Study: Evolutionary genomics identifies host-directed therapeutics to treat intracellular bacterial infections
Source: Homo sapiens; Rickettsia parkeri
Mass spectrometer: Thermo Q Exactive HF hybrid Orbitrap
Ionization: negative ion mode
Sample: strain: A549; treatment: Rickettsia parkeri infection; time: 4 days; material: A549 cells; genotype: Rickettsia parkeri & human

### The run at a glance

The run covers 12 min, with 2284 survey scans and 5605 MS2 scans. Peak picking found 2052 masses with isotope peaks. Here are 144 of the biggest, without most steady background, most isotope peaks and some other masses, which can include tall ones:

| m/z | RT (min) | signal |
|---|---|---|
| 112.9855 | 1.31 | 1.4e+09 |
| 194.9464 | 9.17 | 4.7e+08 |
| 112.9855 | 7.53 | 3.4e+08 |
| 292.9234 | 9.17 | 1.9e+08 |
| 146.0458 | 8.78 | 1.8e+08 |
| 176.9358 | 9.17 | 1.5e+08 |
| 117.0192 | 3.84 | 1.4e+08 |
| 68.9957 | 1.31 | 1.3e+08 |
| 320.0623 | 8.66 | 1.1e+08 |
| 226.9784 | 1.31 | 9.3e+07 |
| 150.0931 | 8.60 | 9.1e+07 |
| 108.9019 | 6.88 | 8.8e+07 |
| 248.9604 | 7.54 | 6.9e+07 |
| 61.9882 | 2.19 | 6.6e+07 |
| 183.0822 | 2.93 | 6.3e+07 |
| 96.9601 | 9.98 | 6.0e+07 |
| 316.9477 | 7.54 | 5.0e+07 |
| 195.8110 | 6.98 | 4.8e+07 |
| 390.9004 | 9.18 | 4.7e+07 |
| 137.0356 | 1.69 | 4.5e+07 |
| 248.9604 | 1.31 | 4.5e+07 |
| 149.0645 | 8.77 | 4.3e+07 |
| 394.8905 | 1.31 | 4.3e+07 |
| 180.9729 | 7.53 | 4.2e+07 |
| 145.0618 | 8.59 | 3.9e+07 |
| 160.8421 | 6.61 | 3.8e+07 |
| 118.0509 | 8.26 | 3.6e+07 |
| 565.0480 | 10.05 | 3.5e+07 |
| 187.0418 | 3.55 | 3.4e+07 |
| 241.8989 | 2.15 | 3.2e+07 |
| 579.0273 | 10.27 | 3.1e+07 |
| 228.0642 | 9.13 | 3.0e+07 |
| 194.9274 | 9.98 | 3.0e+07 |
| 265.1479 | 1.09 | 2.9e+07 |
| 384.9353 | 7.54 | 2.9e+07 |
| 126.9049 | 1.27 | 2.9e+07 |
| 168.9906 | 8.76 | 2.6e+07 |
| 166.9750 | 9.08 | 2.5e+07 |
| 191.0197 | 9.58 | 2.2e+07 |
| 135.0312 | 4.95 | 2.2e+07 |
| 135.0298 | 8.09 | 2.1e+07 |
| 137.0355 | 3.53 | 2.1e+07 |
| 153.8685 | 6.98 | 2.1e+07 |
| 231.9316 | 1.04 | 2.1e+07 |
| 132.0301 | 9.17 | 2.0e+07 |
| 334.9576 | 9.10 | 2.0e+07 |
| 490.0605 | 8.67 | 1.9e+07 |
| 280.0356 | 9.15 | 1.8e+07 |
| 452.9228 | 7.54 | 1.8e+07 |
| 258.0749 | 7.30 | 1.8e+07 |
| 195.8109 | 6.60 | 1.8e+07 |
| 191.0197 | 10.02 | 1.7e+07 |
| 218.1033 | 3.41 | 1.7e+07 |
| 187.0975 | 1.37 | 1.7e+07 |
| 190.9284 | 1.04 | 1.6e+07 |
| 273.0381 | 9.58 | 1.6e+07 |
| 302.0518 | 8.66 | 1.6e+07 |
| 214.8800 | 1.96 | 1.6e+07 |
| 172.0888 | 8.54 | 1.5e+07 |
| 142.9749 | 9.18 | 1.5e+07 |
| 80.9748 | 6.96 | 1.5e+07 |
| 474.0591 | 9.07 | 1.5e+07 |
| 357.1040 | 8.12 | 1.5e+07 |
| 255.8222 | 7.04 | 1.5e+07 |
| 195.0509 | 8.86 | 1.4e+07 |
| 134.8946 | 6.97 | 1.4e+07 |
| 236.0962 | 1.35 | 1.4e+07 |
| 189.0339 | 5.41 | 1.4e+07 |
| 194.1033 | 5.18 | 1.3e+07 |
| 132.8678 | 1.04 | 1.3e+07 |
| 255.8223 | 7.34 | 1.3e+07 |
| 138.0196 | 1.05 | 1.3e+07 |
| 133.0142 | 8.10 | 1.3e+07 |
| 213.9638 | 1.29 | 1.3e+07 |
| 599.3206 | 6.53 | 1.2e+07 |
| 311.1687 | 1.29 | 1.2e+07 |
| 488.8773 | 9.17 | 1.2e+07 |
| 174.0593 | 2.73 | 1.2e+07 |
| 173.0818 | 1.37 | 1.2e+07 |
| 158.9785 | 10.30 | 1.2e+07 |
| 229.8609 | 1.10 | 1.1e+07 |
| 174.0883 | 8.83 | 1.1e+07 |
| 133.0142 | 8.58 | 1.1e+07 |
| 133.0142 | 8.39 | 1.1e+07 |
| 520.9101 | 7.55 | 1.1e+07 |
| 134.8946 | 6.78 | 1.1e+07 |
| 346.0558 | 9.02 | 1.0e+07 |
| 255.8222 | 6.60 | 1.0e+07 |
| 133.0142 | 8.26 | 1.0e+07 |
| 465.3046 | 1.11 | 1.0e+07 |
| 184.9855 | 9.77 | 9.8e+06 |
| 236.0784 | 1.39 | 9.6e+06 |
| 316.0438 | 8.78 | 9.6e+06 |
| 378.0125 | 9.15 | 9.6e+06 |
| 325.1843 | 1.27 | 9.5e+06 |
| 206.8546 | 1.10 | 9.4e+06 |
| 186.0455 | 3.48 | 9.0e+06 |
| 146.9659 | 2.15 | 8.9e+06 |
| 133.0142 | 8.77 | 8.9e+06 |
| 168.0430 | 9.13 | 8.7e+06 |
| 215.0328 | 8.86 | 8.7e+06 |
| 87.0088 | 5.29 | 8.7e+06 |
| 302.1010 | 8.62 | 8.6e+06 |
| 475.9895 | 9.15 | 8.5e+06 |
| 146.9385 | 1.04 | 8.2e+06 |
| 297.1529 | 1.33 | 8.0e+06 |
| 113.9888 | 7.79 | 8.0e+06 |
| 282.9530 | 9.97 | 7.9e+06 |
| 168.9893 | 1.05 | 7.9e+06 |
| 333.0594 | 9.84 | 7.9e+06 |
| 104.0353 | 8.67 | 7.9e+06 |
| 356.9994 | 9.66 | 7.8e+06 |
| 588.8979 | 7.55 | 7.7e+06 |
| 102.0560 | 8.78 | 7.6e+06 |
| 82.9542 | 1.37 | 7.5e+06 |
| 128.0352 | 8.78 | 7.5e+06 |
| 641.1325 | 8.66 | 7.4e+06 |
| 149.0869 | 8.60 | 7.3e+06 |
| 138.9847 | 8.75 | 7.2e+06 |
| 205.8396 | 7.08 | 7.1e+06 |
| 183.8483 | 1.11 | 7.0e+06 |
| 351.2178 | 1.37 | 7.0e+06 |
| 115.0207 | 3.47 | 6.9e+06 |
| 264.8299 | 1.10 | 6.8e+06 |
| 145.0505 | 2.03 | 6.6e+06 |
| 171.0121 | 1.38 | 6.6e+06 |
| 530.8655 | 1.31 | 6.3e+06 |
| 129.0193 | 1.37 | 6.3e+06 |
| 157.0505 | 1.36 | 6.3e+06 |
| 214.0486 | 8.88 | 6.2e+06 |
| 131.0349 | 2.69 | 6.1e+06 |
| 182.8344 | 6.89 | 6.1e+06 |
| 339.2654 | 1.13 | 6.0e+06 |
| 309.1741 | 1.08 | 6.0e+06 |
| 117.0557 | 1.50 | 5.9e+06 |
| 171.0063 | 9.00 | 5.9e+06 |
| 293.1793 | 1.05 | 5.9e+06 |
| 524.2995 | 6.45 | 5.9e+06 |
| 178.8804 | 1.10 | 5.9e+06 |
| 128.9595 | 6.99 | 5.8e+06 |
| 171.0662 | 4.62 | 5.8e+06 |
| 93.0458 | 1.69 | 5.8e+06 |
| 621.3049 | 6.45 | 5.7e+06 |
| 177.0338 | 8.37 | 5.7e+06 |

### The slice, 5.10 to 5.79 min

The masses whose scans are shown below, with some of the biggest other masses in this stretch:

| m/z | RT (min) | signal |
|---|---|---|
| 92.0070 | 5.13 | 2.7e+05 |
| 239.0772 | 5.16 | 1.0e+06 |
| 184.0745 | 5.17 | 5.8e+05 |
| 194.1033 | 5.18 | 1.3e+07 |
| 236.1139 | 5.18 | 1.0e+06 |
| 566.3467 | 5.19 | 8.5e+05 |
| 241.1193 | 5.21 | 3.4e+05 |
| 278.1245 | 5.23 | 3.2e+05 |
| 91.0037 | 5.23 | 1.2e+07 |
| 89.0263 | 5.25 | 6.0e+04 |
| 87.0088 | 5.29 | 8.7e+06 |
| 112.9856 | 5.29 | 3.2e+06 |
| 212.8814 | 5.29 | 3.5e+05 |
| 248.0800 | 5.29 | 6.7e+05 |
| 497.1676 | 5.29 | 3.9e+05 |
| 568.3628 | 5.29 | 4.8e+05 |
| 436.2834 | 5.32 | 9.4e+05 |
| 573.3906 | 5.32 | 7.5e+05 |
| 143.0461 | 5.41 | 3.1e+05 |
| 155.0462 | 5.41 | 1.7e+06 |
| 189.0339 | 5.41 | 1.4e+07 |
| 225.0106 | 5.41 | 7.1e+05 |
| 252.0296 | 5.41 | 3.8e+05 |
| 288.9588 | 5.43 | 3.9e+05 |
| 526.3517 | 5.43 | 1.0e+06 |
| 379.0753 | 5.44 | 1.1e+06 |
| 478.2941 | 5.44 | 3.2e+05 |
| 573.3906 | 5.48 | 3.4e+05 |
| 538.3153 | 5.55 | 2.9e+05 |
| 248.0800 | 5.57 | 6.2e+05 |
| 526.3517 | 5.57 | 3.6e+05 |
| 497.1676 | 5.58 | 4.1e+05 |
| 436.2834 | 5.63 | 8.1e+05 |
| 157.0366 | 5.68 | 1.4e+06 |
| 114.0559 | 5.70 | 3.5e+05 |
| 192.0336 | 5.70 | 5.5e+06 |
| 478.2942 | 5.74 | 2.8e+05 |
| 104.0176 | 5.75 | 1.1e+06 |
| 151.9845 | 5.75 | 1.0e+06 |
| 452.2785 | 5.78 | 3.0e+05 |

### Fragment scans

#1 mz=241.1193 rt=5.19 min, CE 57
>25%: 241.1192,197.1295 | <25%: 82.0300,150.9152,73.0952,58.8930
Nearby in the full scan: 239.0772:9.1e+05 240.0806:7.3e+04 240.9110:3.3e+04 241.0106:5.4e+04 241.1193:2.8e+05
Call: Likely formula C11H18N2O4 ([M-H]-, ion C11H17N2O4-). Confidence 0.91.
Peak formulas, by exact mass: 82.0300 C4H4NO- | 197.1295 C10H17N2O2- loss of CO2 | 241.1192 C11H17N2O4- precursor
Ranked candidates for C11H18N2O4 [M-H]-: Pyroglutamylleucine, CC(C)CC(NC(=O)C1CCC(=O)N1)C(=O)O, p=0.36 | PyroglutamylIsoleucine, CCC(C)C(NC(=O)C1CCC(=O)N1)C(=O)O, p=0.05 | CC=C(NC(=O)C(NC=O)C(C)CC)C(=O)O (in silico), p=0.03 | something else, p=0.56

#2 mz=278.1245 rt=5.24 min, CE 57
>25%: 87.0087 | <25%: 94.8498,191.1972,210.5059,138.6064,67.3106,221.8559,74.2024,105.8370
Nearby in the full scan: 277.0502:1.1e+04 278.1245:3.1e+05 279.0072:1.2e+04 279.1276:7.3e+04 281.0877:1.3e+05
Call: Composition C11H20NO7-; not identified further. Confidence 0.95.
Peak formulas, by exact mass: 87.0087 C3H3O3-

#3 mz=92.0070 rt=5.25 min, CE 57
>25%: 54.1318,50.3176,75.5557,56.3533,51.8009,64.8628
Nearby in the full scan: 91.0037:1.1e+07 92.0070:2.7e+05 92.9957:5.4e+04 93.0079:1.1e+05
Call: Ion formula probably C2H3O4-. The selected precursor is its M+1 isotope peak.

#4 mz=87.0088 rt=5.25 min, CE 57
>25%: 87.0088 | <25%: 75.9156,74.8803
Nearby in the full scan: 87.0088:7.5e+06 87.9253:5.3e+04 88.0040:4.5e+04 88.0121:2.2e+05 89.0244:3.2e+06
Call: Composition C3H3O3-; not identified further. This scan alone may not settle the call.

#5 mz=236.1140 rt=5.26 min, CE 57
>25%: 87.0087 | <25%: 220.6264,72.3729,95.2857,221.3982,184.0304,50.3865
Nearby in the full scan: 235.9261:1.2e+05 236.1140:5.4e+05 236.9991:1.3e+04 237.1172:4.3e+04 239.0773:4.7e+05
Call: Composition C9H18NO6-; not identified further. This scan alone may not settle the call. Confidence 0.92.
Peak formulas, by exact mass: 87.0087 C3H3O3-

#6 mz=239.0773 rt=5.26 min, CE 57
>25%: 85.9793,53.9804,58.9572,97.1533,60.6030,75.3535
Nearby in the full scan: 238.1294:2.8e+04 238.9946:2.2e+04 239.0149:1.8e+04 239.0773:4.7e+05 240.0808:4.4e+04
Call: Ion formula probably C8H15O8-. Some main peaks are unassigned, so the spectrum may be mixed.

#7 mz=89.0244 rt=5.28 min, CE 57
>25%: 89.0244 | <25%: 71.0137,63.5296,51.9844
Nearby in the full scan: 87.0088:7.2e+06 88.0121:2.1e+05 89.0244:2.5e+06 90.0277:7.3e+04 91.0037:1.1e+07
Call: Ion formula probably C3H5O3-.

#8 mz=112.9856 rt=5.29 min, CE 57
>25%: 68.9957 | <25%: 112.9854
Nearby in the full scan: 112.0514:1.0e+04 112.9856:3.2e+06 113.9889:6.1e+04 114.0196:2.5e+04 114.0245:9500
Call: [M-H]- of C2HF3O2; best candidate, uncertain: Trifluoroacetic acid, O=C(O)C(F)(F)F. Confidence 0.54. Class: Carboxylic acids and derivatives. This scan alone may not settle the call.
Peak formulas, by exact mass: 68.9957 CF3- loss of CO2 | 112.9854 C2F3O2- precursor
Ranked candidates for C2HF3O2 [M-H]-: Trifluoroacetic acid, O=C(O)C(F)(F)F, p=0.54 | 2,2-difluoro-2-hydroxyacetyl fluoride, O=C(F)C(O)(F)F, p=0.09 | difluoromethyl carbonofluoridate, O=C(F)OC(F)F, p=0.04 | something else, p=0.33

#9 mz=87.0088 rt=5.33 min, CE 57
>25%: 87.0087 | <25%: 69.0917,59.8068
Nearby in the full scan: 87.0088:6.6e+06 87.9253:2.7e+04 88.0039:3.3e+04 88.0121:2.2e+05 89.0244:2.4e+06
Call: Composition C3H3O3-; not identified further. This scan alone may not settle the call.

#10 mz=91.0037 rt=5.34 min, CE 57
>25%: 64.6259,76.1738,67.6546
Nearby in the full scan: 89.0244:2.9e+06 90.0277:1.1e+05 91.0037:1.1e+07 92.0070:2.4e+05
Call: Ion formula probably C2H3O4-. This scan alone may not settle the call. Some main peaks are unassigned, so the spectrum may be mixed.

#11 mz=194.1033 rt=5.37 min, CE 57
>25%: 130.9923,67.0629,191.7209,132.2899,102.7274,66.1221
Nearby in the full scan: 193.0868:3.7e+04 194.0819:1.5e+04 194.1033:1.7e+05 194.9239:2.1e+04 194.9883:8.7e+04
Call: Composition C7H16NO5-; not identified further. This scan alone may not settle the call. Some main peaks are unassigned, so the spectrum may be mixed.

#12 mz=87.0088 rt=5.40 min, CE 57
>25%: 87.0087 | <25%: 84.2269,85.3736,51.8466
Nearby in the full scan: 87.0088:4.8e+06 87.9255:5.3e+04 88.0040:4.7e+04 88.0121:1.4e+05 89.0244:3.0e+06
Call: Composition C3H3O3-; not identified further. This scan alone may not settle the call.

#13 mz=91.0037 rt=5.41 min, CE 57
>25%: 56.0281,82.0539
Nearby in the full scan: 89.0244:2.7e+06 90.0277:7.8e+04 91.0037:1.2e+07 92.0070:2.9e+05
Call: Ion formula probably C2H3O4-. This scan alone may not settle the call. Some main peaks are unassigned, so the spectrum may be mixed.

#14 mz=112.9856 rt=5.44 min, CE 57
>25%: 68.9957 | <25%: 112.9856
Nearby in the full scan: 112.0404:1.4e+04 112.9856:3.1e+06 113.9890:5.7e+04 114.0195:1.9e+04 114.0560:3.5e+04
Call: [M-H]- of C2HF3O2; best candidate, uncertain: Trifluoroacetic acid, O=C(O)C(F)(F)F. Confidence 0.51. Class: Carboxylic acids and derivatives. This scan alone may not settle the call.
Peak formulas, by exact mass: 68.9957 CF3- loss of CO2 | 112.9856 C2F3O2- precursor
Ranked candidates for C2HF3O2 [M-H]-: Trifluoroacetic acid, O=C(O)C(F)(F)F, p=0.51 | 2,2-difluoro-2-hydroxyacetyl fluoride, O=C(F)C(O)(F)F, p=0.08 | difluoromethyl carbonofluoridate, O=C(F)OC(F)F, p=0.03 | something else, p=0.38

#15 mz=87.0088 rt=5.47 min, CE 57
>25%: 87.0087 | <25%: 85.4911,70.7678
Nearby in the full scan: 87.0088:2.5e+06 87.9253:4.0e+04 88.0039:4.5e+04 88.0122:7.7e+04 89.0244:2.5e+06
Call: Composition C3H3O3-; not identified further. This scan alone may not settle the call.

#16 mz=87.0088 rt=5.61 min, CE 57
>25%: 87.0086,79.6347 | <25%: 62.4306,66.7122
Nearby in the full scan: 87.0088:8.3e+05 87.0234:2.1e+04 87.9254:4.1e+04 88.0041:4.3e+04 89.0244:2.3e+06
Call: Composition C3H3O3-; not identified further. This scan alone may not settle the call.

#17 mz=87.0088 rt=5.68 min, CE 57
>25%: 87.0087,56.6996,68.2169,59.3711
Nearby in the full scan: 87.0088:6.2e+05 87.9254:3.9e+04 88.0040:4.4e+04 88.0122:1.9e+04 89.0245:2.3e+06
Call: Composition C3H3O3-; not identified further. This scan alone may not settle the call. Some main peaks are unassigned, so the spectrum may be mixed.

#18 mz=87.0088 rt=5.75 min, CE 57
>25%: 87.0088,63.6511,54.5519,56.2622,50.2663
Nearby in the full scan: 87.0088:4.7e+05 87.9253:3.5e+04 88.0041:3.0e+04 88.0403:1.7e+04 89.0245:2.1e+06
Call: Composition C3H3O3-; not identified further. This scan alone may not settle the call. Some main peaks are unassigned, so the spectrum may be mixed.

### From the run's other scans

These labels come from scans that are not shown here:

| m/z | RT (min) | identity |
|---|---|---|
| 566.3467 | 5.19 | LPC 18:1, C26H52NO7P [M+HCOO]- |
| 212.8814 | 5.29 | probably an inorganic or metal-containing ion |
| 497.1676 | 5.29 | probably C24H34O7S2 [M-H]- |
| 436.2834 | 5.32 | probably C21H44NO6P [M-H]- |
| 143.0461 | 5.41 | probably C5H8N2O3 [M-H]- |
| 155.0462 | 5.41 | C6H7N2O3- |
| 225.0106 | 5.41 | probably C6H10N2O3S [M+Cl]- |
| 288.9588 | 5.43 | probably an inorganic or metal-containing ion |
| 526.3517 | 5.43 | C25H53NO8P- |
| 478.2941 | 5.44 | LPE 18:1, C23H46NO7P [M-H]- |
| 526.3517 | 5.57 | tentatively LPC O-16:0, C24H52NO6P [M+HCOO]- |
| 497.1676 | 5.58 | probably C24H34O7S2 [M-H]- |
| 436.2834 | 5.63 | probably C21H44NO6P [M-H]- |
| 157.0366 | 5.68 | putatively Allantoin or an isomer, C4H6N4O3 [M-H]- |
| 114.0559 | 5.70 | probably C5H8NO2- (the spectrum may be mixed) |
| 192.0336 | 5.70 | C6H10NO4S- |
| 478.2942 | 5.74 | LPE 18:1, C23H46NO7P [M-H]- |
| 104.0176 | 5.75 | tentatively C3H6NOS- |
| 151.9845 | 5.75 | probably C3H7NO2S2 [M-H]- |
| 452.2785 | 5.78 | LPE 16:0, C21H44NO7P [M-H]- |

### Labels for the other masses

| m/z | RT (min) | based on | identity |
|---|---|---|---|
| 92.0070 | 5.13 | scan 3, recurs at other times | perhaps an isotope peak of C2H3O4- (perhaps background, or a peak's tail) |
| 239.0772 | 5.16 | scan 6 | tentatively C8H15O8- (the spectrum may be mixed) |
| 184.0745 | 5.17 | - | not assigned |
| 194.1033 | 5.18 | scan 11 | probably C7H16NO5- (the spectrum may be mixed) |
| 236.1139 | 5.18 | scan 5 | probably C9H18NO6- |
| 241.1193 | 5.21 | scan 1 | probably C11H18N2O4 [M-H]- |
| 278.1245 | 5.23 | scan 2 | C11H20NO7- |
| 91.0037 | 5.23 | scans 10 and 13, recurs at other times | tentatively C2H3O4- (the spectrum may be mixed) (perhaps background, or a peak's tail) |
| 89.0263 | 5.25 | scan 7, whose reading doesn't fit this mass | not assigned |
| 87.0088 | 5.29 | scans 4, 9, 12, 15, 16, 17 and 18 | probably C3H3O3- |
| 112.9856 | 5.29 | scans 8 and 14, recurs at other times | tentatively Trifluoroacetic acid, C2HF3O2 [M-H]-, usually a lab contaminant (perhaps background, or a peak's tail) |
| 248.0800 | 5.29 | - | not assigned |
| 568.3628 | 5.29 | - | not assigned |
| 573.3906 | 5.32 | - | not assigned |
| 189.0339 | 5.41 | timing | probably [M-H]- of the molecule that gives 225.0106 (C6H10N2O3S) |
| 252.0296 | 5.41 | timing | probably [M+NO3]- of the molecule that gives 225.0106 (C6H10N2O3S) |
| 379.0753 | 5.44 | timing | probably [2M-H]- of the molecule that gives 225.0106 (C6H10N2O3S) |
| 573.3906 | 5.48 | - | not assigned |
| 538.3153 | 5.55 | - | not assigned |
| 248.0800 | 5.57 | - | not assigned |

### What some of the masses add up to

- At 5.41 min, 4 masses probably come from one molecule, C6H10N2O3S: 225.0106 [M+Cl]-, 189.0339 [M-H]-, 252.0296 [M+NO3]- and 379.0753 [2M-H]-.